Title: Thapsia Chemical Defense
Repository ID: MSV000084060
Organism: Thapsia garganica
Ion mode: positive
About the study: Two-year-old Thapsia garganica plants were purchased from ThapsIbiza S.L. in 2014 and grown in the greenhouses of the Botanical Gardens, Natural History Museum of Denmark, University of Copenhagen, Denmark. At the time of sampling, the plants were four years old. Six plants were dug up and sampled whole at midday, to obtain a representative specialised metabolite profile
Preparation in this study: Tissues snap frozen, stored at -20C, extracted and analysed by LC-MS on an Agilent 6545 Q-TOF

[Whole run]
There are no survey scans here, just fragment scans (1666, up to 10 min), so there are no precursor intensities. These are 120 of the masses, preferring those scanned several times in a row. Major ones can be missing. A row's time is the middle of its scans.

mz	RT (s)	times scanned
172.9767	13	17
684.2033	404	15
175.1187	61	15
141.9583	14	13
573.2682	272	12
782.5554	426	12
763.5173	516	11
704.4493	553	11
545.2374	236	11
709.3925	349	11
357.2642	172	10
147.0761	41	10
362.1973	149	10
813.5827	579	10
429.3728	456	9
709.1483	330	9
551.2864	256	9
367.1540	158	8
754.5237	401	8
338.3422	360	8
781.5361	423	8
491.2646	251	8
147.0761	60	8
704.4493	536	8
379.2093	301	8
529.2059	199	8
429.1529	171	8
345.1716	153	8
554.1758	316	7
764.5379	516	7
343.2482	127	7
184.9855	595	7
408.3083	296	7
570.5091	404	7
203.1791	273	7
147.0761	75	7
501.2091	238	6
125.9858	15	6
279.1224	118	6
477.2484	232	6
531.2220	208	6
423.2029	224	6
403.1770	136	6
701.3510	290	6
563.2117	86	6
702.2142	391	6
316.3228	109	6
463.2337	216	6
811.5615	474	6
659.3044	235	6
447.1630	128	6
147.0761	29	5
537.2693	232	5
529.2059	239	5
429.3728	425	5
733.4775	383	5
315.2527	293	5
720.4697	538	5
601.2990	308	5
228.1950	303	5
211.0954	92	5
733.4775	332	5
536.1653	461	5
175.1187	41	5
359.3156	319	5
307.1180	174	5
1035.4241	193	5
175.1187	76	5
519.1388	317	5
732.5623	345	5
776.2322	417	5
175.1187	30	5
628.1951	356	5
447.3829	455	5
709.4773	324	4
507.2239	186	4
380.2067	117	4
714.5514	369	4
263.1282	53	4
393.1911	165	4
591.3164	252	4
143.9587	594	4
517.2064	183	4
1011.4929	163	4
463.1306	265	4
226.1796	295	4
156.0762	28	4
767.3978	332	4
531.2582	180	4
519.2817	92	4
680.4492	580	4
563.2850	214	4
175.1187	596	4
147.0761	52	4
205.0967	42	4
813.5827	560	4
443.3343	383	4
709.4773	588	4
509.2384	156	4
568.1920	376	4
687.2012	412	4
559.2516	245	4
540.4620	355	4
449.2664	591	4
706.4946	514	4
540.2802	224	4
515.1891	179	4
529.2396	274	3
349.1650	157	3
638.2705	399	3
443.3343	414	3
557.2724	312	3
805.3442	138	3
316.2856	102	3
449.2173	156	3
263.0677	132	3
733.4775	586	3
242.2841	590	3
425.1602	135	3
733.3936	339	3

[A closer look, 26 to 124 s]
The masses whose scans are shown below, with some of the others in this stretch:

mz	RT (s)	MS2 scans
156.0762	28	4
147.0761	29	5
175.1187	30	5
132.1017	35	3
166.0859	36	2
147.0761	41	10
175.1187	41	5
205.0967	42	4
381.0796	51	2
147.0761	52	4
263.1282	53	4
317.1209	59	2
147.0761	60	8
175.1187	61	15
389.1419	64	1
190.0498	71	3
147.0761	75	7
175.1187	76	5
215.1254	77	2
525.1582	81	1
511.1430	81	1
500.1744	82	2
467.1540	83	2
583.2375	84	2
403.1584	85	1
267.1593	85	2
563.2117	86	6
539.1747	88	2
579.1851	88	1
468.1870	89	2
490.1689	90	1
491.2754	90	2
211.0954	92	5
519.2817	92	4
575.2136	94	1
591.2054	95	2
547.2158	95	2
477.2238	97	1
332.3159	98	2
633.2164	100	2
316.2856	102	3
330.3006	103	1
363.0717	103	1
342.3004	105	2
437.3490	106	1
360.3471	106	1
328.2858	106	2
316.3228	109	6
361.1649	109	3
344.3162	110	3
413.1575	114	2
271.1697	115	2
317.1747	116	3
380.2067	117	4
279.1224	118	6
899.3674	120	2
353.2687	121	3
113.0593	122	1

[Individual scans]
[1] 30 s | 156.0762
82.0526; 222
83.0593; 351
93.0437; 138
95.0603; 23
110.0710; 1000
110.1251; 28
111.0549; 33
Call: histidine, C6H9N3O2, [M+H]+, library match (level 2). SMILES C(c1cnc[nH]1)C(N)C(=O)O.
Annotated peaks:
  83.0593 = C4H7N2+
  93.0437 = C5H5N2+
  95.0603 = C5H7N2+
  110.0710 = C5H8N3+ histidine immonium

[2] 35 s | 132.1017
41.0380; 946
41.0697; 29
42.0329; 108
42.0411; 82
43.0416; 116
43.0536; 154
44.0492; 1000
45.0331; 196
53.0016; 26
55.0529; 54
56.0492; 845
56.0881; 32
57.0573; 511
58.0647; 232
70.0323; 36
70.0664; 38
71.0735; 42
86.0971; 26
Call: Ion C6H14NO2+, likely [M+H]+ of C6H13NO2; structure open. Confidence 0.98. Likely class: Carboxylic acids and derivatives.
Annotated peaks:
  41.0380 = C3H5+
  42.0329 = C2H4N+
  43.0536 = C3H7+
  44.0492 = C2H6N+
  45.0331 = C2H5O+
  56.0492 = C3H6N+
  58.0647 = C3H8N+
Chance of each structure for C6H13NO2 [M+H]+:
  Leucine, CC(C)CC(N)C(=O)O: 0.40
  Isoleucine, CCC(C)C(N)C(=O)O: 0.20
  other: 0.40

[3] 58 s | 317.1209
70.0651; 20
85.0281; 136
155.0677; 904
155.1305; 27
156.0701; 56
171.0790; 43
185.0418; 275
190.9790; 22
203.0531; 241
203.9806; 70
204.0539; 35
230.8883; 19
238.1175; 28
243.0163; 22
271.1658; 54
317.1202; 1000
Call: Ion C12H22NaO8+, likely [M+Na]+ of C12H22O8; structure open. Confidence 0.96.
Annotated peaks:
  85.0281 = C4H5O2+
  155.0677 = C6H12NaO3+
  185.0418 = C6H10NaO5+
  203.0531 = C6H12NaO6+
  317.1202 = C12H22NaO8+ precursor

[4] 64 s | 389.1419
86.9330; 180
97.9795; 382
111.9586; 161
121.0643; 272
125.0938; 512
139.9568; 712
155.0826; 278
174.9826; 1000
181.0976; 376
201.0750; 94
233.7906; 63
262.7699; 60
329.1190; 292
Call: Best ion formula, uncertain: C15H26NaO10+. A better scan would help confirm this. Much of the strong signal is not assigned to this ion.

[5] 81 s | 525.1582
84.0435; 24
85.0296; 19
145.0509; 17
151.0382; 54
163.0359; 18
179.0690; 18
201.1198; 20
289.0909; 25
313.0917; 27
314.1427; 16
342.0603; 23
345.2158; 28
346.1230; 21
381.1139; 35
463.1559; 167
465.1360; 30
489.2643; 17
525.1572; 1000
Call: Mass differences fit C2H4O2 to 465.1360. Small ions: 84.0435 C4H6NO+.

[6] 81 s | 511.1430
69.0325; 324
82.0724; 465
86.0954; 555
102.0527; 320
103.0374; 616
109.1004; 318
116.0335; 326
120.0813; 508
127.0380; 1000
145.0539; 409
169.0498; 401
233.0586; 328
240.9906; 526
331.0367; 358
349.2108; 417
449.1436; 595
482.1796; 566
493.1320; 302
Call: Mass differences fit H2O to 493.1320. Small ions: 120.0813 C8H10N+, 116.0335 C4H6NO3+, 109.1004 C8H13+. Possible markers: 120.0813 (phenylalanine immonium). Tentative formulas, best first: C22H22F3N4O7+, score 0.18.

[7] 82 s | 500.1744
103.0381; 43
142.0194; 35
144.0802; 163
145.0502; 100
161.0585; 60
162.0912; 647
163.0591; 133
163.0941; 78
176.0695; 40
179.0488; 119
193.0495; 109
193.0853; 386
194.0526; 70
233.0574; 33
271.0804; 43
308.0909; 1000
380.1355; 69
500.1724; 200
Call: Best ion formula, uncertain: C22H30NO12+. A better scan would help confirm this. Confidence 0.79.
Annotated peaks:
  103.0381 = C4H7O3+
  144.0802 = C10H10N+
  145.0502 = C6H9O4+
  161.0585 = C10H9O2+
  162.0912 = C10H12NO+
  163.0591 = C6H11O5+
  176.0695 = C10H10NO2+
  179.0488 = C13H7O+
  193.0495 = C10H9O4+
  193.0853 = C11H13O3+
  271.0804 = C12H15O7+
  500.1724 = C22H30NO12+ precursor

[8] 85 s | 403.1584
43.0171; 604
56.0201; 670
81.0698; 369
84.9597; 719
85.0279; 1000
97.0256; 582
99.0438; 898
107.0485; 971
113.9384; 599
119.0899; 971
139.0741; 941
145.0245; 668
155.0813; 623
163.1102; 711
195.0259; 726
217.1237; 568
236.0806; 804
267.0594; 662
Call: Best ion formula, uncertain: C16H28NaO10+. A better scan would help confirm this. Confidence 0.81.
Annotated peaks:
  43.0171 = C2H3O+
  81.0698 = C6H9+
  85.0279 = C4H5O2+
  97.0256 = C3H6NaO2+
  99.0438 = C5H7O2+
  107.0485 = C7H7O+
  139.0741 = C8H11O2+
  195.0259 = C7H8NaO5+

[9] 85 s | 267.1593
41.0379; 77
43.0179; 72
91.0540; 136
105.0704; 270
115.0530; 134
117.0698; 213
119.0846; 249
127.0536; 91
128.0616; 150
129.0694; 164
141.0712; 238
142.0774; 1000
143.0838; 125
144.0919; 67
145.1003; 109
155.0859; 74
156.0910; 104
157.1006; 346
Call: Ion C15H23O4+, likely [M+H]+ of C15H22O4; structure open. Confidence 0.97.
Annotated peaks:
  41.0379 = C3H5+
  43.0179 = C2H3O+
  91.0540 = C7H7+
  105.0704 = C8H9+
  117.0698 = C9H9+
  119.0846 = C9H11+
  127.0536 = C10H7+
  128.0616 = C10H8+•
  129.0694 = C10H9+
  142.0774 = C11H10+•
  145.1003 = C11H13+
  155.0859 = C12H11+
  157.1006 = C12H13+

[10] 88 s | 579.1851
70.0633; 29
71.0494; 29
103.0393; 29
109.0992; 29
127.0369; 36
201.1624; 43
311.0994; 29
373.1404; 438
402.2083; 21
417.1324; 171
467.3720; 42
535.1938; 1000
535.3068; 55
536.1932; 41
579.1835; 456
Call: Mass differences fit CO2 to 535.1938, C6H10O5 to 417.1324.

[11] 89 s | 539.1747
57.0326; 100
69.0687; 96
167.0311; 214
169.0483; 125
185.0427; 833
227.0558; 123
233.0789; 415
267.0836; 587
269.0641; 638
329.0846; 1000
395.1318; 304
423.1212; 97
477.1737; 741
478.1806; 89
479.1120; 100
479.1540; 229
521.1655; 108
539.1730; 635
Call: Ion C23H32NaO13+, likely [M+Na]+ of C23H32O13; structure open. Confidence 0.95. Likely class: Saccharolipids.
Annotated peaks:
  57.0326 = C3H5O+
  167.0311 = C6H8NaO4+
  169.0483 = C8H9O4+
  185.0427 = C6H10NaO5+
  227.0558 = C10H11O6+
  233.0789 = C11H14NaO4+
  267.0836 = C11H16NaO6+
  477.1737 = C22H30NaO10+
  539.1730 = C23H32NaO13+ precursor
Chance of each structure for C23H32O13 [M+Na]+:
  COc1cc(C=CCO)cc(OC)c1OC1OC(COC(=O)CC(C)(O)CC(=O)O)C(O)C(O)C1O: 0.44
  COC(=O)CCc1ccc(OC)cc1OC1OC(COC(=O)CC(C)(O)CC(=O)O)C(O)C(O)C1O: 0.05
  other: 0.51

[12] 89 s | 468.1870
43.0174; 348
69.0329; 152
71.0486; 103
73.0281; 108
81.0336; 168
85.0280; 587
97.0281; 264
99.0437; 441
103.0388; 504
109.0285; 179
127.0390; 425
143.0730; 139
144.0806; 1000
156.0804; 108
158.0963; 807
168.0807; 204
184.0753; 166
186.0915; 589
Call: Ion C22H30NO10+, likely [M+H]+ of C22H29NO10; structure open. Confidence 0.98.
Annotated peaks:
  43.0174 = C2H3O+
  69.0329 = C4H5O+
  71.0486 = C4H7O+
  73.0281 = C3H5O2+
  81.0336 = C5H5O+
  85.0280 = C4H5O2+
  97.0281 = C5H5O2+
  99.0437 = C5H7O2+
  103.0388 = C4H7O3+
  109.0285 = C6H5O2+
  127.0390 = C6H7O3+
  143.0730 = C10H9N+•
  144.0806 = C10H10N+
  156.0804 = C11H10N+
  158.0963 = C11H12N+
  168.0807 = C12H10N+
  184.0753 = C12H10NO+
  186.0915 = C12H12NO+
Chance of each structure for C22H29NO10 [M+H]+:
  CC(O)(CC(=O)O)CC(=O)OCC1OC(OCCc2c[nH]c3ccccc23)C(O)C(O)C1O (in silico): 0.18
  other: 0.82

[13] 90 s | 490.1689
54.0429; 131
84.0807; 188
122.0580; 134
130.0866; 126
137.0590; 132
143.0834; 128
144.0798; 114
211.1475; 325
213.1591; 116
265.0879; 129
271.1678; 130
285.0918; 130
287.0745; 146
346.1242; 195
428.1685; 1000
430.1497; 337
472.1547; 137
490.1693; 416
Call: Elutes with scan 12, and together they fit one molecule, C22H29NO10, as [M+H]+ there and [M+Na]+ here. That would make the ion C22H29NNaO10+.
Annotated peaks:
  84.0807 = C5H10N+
  122.0580 = C5H9NNaO+
  130.0866 = C6H12NO2+
  137.0590 = C8H9O2+
  144.0798 = C10H10N+
  211.1475 = C16H19+
  285.0918 = C20H13O2+
  346.1242 = C16H21NNaO6+
  428.1685 = C21H27NNaO7+
  430.1497 = C22H24NO8+
  472.1547 = C22H27NNaO9+
  490.1693 = C22H29NNaO10+ precursor

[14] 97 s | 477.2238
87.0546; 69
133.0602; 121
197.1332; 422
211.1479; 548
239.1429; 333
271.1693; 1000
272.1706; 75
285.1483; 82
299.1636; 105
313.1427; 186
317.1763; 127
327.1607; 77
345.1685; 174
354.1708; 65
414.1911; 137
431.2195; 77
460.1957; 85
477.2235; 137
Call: Ion C24H33N2O8+, likely [M+H]+ of C24H32N2O8; structure open. Confidence 0.93.
Annotated peaks:
  87.0546 = C3H7N2O+
  133.0602 = C4H9N2O3+
  211.1479 = C16H19+
  239.1429 = C17H19O+
  271.1693 = C18H23O2+
  285.1483 = C18H21O3+
  299.1636 = C19H23O3+
  313.1427 = C19H21O4+
  317.1763 = C22H23NO+•
  345.1685 = C20H25O5+
  354.1708 = C21H24NO4+
  414.1911 = C23H28NO6+
  460.1957 = C24H30NO8+
  477.2235 = C24H33N2O8+ precursor

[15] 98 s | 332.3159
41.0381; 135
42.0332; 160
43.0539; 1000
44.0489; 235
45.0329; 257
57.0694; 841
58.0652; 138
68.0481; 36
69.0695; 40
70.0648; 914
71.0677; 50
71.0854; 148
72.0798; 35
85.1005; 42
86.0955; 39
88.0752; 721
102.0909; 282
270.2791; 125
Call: Composition C19H42NO3+; not identified further. Confidence 1.00.
Annotated peaks:
  41.0381 = C3H5+
  42.0332 = C2H4N+
  43.0539 = C3H7+
  44.0489 = C2H6N+
  45.0329 = C2H5O+
  57.0694 = C4H9+
  58.0652 = C3H8N+
  69.0695 = C5H9+
  70.0648 = C4H8N+
  71.0854 = C5H11+
  85.1005 = C6H13+
  88.0752 = C4H10NO+
  102.0909 = C5H12NO+
  270.2791 = C17H36NO+

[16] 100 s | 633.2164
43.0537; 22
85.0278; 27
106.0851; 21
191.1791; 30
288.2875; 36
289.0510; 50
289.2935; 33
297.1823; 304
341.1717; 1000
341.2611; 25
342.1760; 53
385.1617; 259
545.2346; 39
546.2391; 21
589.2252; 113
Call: Ion C29H38NaO14+, likely [M+Na]+ of C29H38O14; structure open. A better scan would help confirm this. Confidence 0.83.
Annotated peaks:
  289.0510 = C9H14NaO9+
  297.1823 = C18H26NaO2+
  341.1717 = C19H26NaO4+
  385.1617 = C20H26NaO6+
  589.2252 = C28H38NaO12+

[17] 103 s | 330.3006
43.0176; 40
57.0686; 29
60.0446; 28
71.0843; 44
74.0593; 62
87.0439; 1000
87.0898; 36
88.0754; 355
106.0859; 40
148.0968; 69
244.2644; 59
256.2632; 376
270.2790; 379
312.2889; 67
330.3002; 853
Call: Composition C19H40NO3+; not identified further. Confidence 0.98.
Annotated peaks:
  74.0593 = C3H8NO+
  87.0439 = C4H7O2+
  88.0754 = C4H10NO+
  106.0859 = C4H12NO2+
  148.0968 = C6H14NO3+
  244.2644 = C15H34NO+
  256.2632 = C16H34NO+
  270.2790 = C17H36NO+
  312.2889 = C19H38NO2+
  330.3002 = C19H40NO3+ precursor
Chance of each structure for C19H39NO3 [M+H]+:
  CCCCCCCCCCCCCN(CCO)CCOC(C)=O (in silico): 0.14
  other: 0.86

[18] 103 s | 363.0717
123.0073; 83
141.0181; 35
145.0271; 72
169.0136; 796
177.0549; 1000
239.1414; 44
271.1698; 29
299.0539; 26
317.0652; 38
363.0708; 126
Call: Ion C17H15O9+, likely [M+H]+ of C17H14O9; structure open. Confidence 0.79.
Annotated peaks:
  145.0271 = C9H5O2+
  169.0136 = C7H5O5+
  177.0549 = C10H9O3+
  363.0708 = C17H15O9+ precursor

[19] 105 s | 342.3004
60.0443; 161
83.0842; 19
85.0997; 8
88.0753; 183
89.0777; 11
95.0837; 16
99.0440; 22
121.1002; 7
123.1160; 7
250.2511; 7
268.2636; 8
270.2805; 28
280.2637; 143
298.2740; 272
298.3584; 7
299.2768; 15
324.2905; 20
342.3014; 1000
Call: Best ion formula, uncertain: C20H40NO3+. Confidence 0.81.
Annotated peaks:
  60.0443 = C2H6NO+
  88.0753 = C4H10NO+
  99.0440 = C5H7O2+
  280.2637 = C18H34NO+
  298.2740 = C18H36NO2+
  324.2905 = C20H38NO2+
  342.3014 = C20H40NO3+ precursor

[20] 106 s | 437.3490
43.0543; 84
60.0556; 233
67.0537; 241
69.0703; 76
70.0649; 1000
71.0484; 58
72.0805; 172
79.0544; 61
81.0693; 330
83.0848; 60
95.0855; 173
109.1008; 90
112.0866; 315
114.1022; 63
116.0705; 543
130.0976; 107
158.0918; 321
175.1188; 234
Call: Ion C24H45N4O3+, likely [M+H]+ of C24H44N4O3; structure open. Confidence 0.96.
Annotated peaks:
  43.0543 = C3H7+
  67.0537 = C5H7+
  69.0703 = C5H9+
  70.0649 = C4H8N+
  71.0484 = C4H7O+
  72.0805 = C4H10N+
  79.0544 = C6H7+
  81.0693 = C6H9+
  83.0848 = C6H11+
  95.0855 = C7H11+
  109.1008 = C8H13+
  112.0866 = C5H10N3+
  114.1022 = C5H12N3+
  116.0705 = C5H10NO2+
  130.0976 = C5H12N3O+
  158.0918 = C6H12N3O2+
  175.1188 = C6H15N4O2+

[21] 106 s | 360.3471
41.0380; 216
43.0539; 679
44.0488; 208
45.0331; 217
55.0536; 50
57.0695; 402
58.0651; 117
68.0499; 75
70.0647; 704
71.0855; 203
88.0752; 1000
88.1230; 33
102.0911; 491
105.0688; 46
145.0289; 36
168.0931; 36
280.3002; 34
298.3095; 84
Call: Composition C21H46NO3+; not identified further. Confidence 0.96.
Annotated peaks:
  41.0380 = C3H5+
  43.0539 = C3H7+
  44.0488 = C2H6N+
  45.0331 = C2H5O+
  55.0536 = C4H7+
  57.0695 = C4H9+
  58.0651 = C3H8N+
  68.0499 = C4H6N+
  70.0647 = C4H8N+
  71.0855 = C5H11+
  88.0752 = C4H10NO+
  102.0911 = C5H12NO+
  105.0688 = C8H9+
  298.3095 = C19H40NO+
Chance of each structure for C21H46NO3 [M]+:
  CCCCCCCCCCCCCCC[N+](CCO)(CCO)CCO (in silico): 0.15
  other: 0.85

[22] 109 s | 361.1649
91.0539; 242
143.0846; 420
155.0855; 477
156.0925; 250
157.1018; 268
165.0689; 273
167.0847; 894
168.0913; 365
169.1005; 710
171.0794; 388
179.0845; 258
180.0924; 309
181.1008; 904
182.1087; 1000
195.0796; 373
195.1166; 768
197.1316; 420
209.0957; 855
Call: Ion C20H25O6+, likely [M+H]+ of C20H24O6; structure open. Confidence 0.96.
Annotated peaks:
  91.0539 = C7H7+
  143.0846 = C11H11+
  155.0855 = C12H11+
  156.0925 = C12H12+•
  157.1018 = C12H13+
  165.0689 = C13H9+
  167.0847 = C13H11+
  169.1005 = C13H13+
  171.0794 = C12H11O+
  179.0845 = C14H11+
  180.0924 = C14H12+•
  181.1008 = C14H13+
  182.1087 = C14H14+•
  195.0796 = C14H11O+
  195.1166 = C15H15+
  197.1316 = C15H17+
  209.0957 = C15H13O+

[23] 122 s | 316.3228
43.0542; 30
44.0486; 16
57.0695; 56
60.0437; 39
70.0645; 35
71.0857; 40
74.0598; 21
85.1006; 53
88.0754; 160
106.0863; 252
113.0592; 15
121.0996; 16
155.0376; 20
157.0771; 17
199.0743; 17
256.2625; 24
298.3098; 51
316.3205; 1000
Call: Composition C19H42NO2+; not identified further. Confidence 1.00.
Annotated peaks:
  43.0542 = C3H7+
  57.0695 = C4H9+
  71.0857 = C5H11+
  85.1006 = C6H13+
  256.2625 = C16H34NO+
  298.3098 = C19H40NO+
  316.3205 = C19H42NO2+ precursor

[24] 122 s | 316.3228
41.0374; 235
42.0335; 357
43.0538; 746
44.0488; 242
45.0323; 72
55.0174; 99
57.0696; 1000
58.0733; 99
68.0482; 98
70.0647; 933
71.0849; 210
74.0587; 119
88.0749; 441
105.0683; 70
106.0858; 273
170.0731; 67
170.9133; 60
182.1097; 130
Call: Ion C19H42NO2+, likely [M+H]+ of C19H41NO2; structure open. Confidence 0.92.
Annotated peaks:
  42.0335 = C2H4N+
  43.0538 = C3H7+
  44.0488 = C2H6N+
  55.0174 = C3H3O+
  57.0696 = C4H9+
  70.0647 = C4H8N+
  71.0849 = C5H11+
  88.0749 = C4H10NO+
  106.0858 = C4H12NO2+
Chance of each structure for C19H41NO2 [M+H]+:
  2-[2-hydroxyethyl(pentadecyl)amino]ethanol, CCCCCCCCCCCCCCCN(CCO)CCO: 0.44
  2-[2-hydroxyethyl(13-methyltetradecyl)amino]ethanol, CC(C)CCCCCCCCCCCCN(CCO)CCO: 0.04
  other: 0.52

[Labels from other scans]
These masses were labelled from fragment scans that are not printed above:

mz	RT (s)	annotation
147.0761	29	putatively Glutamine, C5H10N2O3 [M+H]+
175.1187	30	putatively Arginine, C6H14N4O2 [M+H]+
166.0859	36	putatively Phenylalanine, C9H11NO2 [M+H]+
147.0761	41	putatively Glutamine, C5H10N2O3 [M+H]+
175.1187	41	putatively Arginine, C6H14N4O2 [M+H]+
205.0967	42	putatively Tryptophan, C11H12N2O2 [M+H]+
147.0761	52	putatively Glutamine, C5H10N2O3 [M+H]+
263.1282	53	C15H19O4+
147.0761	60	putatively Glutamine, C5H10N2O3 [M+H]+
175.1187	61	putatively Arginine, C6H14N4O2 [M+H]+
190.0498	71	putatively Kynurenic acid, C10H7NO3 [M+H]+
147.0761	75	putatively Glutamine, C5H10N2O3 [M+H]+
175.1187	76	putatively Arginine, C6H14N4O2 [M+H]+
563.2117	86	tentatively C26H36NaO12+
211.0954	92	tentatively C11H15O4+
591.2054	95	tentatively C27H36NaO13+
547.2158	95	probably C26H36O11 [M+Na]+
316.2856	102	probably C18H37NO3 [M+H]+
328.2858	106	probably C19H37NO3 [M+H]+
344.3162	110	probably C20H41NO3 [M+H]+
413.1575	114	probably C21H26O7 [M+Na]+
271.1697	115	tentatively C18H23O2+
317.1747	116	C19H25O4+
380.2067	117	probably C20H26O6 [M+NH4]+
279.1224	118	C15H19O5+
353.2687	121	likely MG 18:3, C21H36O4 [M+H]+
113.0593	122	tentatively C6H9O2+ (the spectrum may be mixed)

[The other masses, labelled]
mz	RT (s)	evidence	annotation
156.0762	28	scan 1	putatively histidine, C6H9N3O2 [M+H]+
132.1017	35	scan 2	probably C6H13NO2 [M+H]+
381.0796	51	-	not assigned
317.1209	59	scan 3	probably C12H22O8 [M+Na]+
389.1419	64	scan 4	tentatively C15H26NaO10+ (the spectrum may be mixed)
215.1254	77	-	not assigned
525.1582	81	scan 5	not assigned
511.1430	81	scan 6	not assigned
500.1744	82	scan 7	tentatively C22H30NO12+
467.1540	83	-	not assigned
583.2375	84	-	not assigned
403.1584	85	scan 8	tentatively C16H28NaO10+
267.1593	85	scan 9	probably C15H22O4 [M+H]+
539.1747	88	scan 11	probably C23H32O13 [M+Na]+
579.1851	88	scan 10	not assigned
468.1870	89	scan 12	probably C22H29NO10 [M+H]+
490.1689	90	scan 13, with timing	probably [M+Na]+ of the molecule that gives 468.1870 (C22H29NO10)
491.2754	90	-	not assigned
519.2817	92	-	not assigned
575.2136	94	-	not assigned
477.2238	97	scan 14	probably C24H32N2O8 [M+H]+
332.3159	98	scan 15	C19H42NO3+
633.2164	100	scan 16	probably C29H38O14 [M+Na]+
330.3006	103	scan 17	C19H40NO3+
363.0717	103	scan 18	probably C17H14O9 [M+H]+
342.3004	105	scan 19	tentatively C20H40NO3+
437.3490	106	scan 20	probably C24H44N4O3 [M+H]+
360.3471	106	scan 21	C21H46NO3+
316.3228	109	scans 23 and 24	probably C19H41NO2 [M+H]+
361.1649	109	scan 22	probably C20H24O6 [M+H]+
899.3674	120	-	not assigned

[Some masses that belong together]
- At 89 s, 2 masses probably come from one molecule, C22H29NO10: 468.1870 [M+H]+ and 490.1689 [M+Na]+.